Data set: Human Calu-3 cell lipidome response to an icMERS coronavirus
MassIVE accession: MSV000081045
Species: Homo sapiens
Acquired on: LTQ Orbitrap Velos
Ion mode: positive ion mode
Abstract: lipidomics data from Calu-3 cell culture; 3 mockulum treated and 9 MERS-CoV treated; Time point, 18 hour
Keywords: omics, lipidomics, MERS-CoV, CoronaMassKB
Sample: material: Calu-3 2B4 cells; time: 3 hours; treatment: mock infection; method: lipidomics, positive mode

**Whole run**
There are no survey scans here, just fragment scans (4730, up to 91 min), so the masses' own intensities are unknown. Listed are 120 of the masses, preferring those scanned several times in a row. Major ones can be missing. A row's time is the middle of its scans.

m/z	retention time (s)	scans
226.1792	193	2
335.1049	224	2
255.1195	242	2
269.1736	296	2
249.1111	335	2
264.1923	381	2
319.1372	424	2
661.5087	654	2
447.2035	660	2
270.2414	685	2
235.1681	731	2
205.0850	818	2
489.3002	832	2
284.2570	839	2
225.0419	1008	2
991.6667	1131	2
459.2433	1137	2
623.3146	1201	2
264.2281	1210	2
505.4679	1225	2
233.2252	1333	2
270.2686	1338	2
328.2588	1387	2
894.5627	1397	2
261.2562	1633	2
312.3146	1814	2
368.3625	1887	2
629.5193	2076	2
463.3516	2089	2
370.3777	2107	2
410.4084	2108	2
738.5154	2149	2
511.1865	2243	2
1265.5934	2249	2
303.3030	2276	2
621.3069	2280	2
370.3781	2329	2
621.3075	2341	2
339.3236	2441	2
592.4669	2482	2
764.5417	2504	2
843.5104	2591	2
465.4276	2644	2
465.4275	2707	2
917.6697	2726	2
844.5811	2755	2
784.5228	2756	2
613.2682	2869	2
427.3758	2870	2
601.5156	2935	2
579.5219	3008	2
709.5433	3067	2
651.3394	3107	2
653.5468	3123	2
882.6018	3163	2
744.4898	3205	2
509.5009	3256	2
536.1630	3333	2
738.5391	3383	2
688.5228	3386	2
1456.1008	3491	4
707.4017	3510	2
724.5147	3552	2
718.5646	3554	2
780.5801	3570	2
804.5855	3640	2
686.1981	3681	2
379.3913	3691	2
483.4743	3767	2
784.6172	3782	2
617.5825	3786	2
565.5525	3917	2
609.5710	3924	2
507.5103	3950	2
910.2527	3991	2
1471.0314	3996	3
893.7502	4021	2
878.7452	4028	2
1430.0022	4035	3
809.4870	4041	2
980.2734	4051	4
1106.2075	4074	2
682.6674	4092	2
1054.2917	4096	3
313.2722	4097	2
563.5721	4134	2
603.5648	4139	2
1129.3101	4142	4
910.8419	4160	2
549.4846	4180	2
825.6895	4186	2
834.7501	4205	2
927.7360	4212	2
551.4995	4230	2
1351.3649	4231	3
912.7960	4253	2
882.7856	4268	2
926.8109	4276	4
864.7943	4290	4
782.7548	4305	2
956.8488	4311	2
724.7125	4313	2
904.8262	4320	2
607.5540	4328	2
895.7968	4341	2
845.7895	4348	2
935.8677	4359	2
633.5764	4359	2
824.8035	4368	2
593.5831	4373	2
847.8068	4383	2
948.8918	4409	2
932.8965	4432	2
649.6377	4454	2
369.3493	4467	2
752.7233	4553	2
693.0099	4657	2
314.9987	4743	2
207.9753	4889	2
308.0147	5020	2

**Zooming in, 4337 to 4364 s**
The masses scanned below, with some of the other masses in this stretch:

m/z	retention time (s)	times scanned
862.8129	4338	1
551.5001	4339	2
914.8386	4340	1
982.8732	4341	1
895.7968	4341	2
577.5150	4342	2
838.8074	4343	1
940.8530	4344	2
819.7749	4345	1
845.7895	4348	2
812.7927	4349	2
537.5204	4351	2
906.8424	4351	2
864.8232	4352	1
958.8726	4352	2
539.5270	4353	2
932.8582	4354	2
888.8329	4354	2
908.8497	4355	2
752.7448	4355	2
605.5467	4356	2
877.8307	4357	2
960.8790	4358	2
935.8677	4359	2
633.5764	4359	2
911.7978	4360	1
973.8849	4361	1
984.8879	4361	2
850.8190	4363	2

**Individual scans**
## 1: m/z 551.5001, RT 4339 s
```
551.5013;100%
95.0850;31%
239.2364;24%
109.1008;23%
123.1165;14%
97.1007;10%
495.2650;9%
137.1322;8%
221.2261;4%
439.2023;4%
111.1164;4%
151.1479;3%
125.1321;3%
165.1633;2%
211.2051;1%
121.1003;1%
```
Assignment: The ion is C35H67O4+. Confidence 1.00. Class: Glycerolipids.
Fragment ions: m/z 551.5013 C35H67O4+ precursor; m/z 239.2364 C16H31O+; m/z 221.2261 C16H29+; m/z 165.1633 C12H21+; m/z 151.1479 C11H19+; m/z 137.1322 C10H17+; m/z 125.1321 C9H17+; m/z 123.1165 C9H15+; m/z 111.1164 C8H15+; m/z 109.1008 C8H13+; m/z 97.1007 C7H13+; m/z 95.0850 C7H11+

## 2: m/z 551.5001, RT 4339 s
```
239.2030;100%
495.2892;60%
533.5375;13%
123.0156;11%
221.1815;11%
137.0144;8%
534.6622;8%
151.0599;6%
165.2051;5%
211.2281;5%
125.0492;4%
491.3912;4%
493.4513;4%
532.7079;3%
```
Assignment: Tentative composition C35H67O4+. A better scan would help confirm this.

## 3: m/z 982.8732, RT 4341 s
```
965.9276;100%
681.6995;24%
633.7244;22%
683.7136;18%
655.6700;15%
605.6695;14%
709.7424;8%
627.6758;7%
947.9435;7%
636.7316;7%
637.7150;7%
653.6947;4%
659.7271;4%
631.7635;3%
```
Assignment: Tentative composition C63H116NO6+. Much of the strong signal is not assigned to this ion.

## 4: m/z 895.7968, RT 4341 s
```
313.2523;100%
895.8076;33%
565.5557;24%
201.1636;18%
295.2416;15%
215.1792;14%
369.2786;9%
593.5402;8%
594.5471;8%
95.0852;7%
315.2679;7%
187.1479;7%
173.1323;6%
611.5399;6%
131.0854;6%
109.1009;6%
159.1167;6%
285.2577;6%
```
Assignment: Fragments with one fitting formula: 173.1323 C13H17+, 159.1167 C12H15+, 131.0854 C10H11+, 109.1009 C8H13+, 95.0852 C7H11+. Formula: undetermined. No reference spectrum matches.

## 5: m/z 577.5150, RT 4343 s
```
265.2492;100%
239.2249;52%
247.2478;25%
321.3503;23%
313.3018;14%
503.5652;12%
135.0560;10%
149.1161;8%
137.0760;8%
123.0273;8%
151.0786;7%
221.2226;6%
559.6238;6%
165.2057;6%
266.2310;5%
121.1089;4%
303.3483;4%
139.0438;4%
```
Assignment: Tentative composition C37H69O4+. A better scan would help confirm this.

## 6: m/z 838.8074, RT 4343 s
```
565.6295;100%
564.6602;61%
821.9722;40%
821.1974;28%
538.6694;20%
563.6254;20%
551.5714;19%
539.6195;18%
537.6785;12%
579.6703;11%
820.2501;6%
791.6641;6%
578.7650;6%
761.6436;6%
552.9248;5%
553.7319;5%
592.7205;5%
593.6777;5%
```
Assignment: Tentative composition C53H106NO5+. What was isolated is the M+2 isotope of that ion.

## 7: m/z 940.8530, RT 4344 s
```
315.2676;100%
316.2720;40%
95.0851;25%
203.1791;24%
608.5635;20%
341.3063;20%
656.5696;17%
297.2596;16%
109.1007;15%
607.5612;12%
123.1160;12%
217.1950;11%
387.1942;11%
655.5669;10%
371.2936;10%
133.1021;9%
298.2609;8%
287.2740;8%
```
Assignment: Fragments with one fitting formula: 123.1160 C9H15+, 109.1007 C8H13+, 95.0851 C7H11+. Formula: undetermined. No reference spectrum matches.

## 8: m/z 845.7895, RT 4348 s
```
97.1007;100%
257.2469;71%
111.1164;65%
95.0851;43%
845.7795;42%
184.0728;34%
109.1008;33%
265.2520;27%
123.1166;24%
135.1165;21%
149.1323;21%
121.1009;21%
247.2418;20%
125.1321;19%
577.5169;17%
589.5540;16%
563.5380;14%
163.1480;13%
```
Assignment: Fragments with one fitting formula: 163.1480 C12H19+, 149.1323 C11H17+, 135.1165 C10H15+, 125.1321 C9H17+, 123.1166 C9H15+, 121.1009 C9H13+, 111.1164 C8H15+, 109.1008 C8H13+, 97.1007 C7H13+, 95.0851 C7H11+. Formula: undetermined. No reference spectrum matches.

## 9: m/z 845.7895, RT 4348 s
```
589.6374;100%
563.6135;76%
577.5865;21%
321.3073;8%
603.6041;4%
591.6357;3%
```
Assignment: Tentative composition C55H105O5+. A better scan would help confirm this.

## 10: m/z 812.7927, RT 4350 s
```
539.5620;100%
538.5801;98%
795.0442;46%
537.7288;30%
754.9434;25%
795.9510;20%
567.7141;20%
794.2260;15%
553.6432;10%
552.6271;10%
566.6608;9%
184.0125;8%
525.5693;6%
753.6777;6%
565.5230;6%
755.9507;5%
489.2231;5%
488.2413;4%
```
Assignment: Tentative composition C51H104NO5+. What was isolated is the M+2 isotope of that ion.

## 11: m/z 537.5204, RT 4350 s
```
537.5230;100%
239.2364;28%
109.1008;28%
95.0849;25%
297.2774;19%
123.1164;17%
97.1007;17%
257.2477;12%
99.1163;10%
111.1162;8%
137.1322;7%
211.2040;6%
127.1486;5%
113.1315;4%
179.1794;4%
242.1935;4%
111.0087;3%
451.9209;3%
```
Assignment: Formula candidates: C35H69O3+ 0.86. The first would be C35H68O3 as [M+H]+. If C35H69O3+: fragments: 297.2774 C19H37O2+, 257.2477 C16H33O2+, 239.2364 C16H31O+, 179.1794 C13H23+, 137.1322 C10H17+, 127.1486 C9H19+, 123.1164 C9H15+, 113.1315 C8H17+, 111.1162 C8H15+, 109.1008 C8H13+, 99.1163 C7H15+, 97.1007 C7H13+, 95.0849 C7H11+. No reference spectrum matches.

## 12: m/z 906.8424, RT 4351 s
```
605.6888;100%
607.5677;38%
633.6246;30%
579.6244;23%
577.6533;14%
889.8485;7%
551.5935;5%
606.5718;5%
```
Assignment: The ion is C57H112NO6+.

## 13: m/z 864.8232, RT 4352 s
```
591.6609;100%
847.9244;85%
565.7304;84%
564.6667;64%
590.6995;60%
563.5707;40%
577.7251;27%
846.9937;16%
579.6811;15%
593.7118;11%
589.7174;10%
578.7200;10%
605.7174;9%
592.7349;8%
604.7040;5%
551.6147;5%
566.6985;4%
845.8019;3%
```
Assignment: Tentative composition C55H108NO5+. What was isolated is the M+2 isotope of that ion.

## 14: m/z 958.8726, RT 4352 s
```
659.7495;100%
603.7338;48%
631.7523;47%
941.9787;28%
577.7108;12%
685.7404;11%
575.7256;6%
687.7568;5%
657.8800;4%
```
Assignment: Tentative composition C61H116NO6+. A better scan would help confirm this.

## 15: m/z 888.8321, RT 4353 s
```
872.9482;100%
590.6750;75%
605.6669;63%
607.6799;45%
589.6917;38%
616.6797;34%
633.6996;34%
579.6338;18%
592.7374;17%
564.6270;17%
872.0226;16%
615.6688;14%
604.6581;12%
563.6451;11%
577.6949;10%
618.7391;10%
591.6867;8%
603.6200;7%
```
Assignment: Tentative composition C57H110NO5+. A better scan would help confirm this.

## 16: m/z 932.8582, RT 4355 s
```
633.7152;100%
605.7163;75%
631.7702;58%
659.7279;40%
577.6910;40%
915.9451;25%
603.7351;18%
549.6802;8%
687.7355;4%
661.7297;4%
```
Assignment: Tentative composition C59H114NO6+. A better scan would help confirm this.

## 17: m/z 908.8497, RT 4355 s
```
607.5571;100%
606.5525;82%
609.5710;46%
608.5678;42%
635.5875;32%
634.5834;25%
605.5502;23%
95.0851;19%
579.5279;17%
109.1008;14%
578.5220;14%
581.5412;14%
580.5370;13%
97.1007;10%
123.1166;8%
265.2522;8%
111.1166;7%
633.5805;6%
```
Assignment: The ion is C57H112NO6+. What was isolated is the M+2 isotope of that ion.

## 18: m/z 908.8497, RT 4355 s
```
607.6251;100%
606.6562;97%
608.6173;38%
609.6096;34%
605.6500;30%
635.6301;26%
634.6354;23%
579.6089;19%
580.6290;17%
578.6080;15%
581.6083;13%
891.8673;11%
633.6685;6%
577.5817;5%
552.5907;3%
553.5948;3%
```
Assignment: Tentative composition C57H112NO6+. What was isolated is the M+2 isotope of that ion. Confidence 0.86.

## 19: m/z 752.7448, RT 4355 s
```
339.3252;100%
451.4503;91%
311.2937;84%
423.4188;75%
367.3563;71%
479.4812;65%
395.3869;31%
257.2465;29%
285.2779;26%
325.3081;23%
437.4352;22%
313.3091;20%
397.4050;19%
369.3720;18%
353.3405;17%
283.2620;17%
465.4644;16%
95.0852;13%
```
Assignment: Ion C48H98NO4+, likely [M+NH4]+ of C48H94O4; structure open. Confidence 0.70.
Fragment ions: m/z 479.4812 C32H63O2+; m/z 465.4644 C31H61O2+; m/z 451.4503 C30H59O2+; m/z 437.4352 C29H57O2+; m/z 423.4188 C28H55O2+; m/z 397.4050 C26H53O2+; m/z 395.3869 C26H51O2+; m/z 369.3720 C24H49O2+; m/z 367.3563 C24H47O2+; m/z 353.3405 C23H45O2+; m/z 339.3252 C22H43O2+; m/z 313.3091 C20H41O2+; m/z 311.2937 C20H39O2+; m/z 285.2779 C18H37O2+; m/z 283.2620 C18H35O2+; m/z 257.2465 C16H33O2+; m/z 95.0852 C7H11+

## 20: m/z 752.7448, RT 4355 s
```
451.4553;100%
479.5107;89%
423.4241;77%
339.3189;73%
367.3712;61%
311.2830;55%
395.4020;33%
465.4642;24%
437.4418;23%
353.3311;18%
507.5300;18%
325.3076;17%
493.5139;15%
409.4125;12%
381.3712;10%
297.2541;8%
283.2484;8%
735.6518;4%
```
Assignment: Tentative composition C48H98NO4+.

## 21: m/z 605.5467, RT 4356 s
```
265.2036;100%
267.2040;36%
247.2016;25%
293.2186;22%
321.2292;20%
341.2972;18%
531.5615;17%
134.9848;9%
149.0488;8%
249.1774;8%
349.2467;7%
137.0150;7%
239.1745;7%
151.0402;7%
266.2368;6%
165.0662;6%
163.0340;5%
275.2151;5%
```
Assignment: The ion is C39H73O4+. A better scan would help confirm this.

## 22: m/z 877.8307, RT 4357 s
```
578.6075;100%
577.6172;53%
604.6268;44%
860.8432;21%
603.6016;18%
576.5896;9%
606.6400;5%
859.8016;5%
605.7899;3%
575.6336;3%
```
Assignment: Tentative composition C55H109N2O5+. This ion alone may not settle the call. Confidence 0.55.

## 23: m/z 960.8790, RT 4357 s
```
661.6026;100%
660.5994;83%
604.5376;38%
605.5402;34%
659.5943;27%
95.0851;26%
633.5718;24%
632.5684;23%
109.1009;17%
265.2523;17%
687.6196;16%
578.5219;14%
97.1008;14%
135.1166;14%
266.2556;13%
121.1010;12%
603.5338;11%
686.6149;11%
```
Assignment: The ion is C61H116NO6+. What was isolated is the M+2 isotope of that ion.

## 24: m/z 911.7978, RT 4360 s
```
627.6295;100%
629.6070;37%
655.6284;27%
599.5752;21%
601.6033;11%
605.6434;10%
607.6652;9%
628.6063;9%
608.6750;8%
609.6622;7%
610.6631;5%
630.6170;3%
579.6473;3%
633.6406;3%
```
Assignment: Ion C57H108NaO6+, likely [M+Na]+ of C57H108O6; structure open. Confidence 0.81. Class: Glycerolipids. A better scan would help confirm this.
Fragment ions: m/z 629.6070 C39H81O5+; m/z 627.6295 C40H83O4+

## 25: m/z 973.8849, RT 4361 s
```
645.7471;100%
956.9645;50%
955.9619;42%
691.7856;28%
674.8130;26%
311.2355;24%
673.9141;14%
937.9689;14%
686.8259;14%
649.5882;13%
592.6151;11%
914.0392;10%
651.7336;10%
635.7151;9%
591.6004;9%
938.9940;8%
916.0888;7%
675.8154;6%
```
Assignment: Tentative composition C61H117N2O6+. This ion alone may not settle the call.

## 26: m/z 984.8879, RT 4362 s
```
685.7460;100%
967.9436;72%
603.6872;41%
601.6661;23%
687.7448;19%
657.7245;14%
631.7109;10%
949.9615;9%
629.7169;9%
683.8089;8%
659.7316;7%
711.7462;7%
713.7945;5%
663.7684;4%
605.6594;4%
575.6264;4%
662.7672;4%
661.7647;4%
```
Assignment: Tentative composition C63H118NO6+. Confidence 0.79.
Fragment ions: m/z 657.7245 C47H93+; m/z 631.7109 C45H91+; m/z 601.6661 C43H85+

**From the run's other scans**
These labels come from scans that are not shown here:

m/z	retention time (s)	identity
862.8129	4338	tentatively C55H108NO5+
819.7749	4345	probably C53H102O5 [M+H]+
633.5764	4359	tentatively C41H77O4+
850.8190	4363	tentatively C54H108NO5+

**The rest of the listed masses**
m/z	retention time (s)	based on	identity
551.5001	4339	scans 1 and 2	C35H67O4+
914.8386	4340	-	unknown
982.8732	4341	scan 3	tentatively C63H116NO6+ (the spectrum may be mixed)
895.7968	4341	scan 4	unknown
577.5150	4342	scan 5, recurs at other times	tentatively C37H69O4+ (perhaps background, or a peak's tail)
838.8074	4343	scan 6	perhaps an isotope peak of C53H106NO5+
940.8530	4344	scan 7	unknown
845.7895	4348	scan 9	tentatively C55H105O5+
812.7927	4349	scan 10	perhaps an isotope peak of C51H104NO5+
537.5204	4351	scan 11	unknown
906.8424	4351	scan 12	probably C57H112NO6+
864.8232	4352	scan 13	perhaps an isotope peak of C55H108NO5+
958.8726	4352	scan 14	tentatively C61H116NO6+
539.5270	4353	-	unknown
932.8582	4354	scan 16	tentatively C59H114NO6+
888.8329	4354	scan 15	tentatively C57H110NO5+
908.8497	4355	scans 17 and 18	perhaps an isotope peak of C57H112NO6+
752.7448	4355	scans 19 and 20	probably C48H94O4 [M+NH4]+
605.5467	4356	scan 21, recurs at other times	probably C39H73O4+ (perhaps background, or a peak's tail)
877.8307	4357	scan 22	tentatively C55H109N2O5+
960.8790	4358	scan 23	perhaps an isotope peak of C61H116NO6+
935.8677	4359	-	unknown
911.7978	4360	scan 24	probably C57H108O6 [M+Na]+
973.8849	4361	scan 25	tentatively C61H117N2O6+
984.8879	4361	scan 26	tentatively C63H118NO6+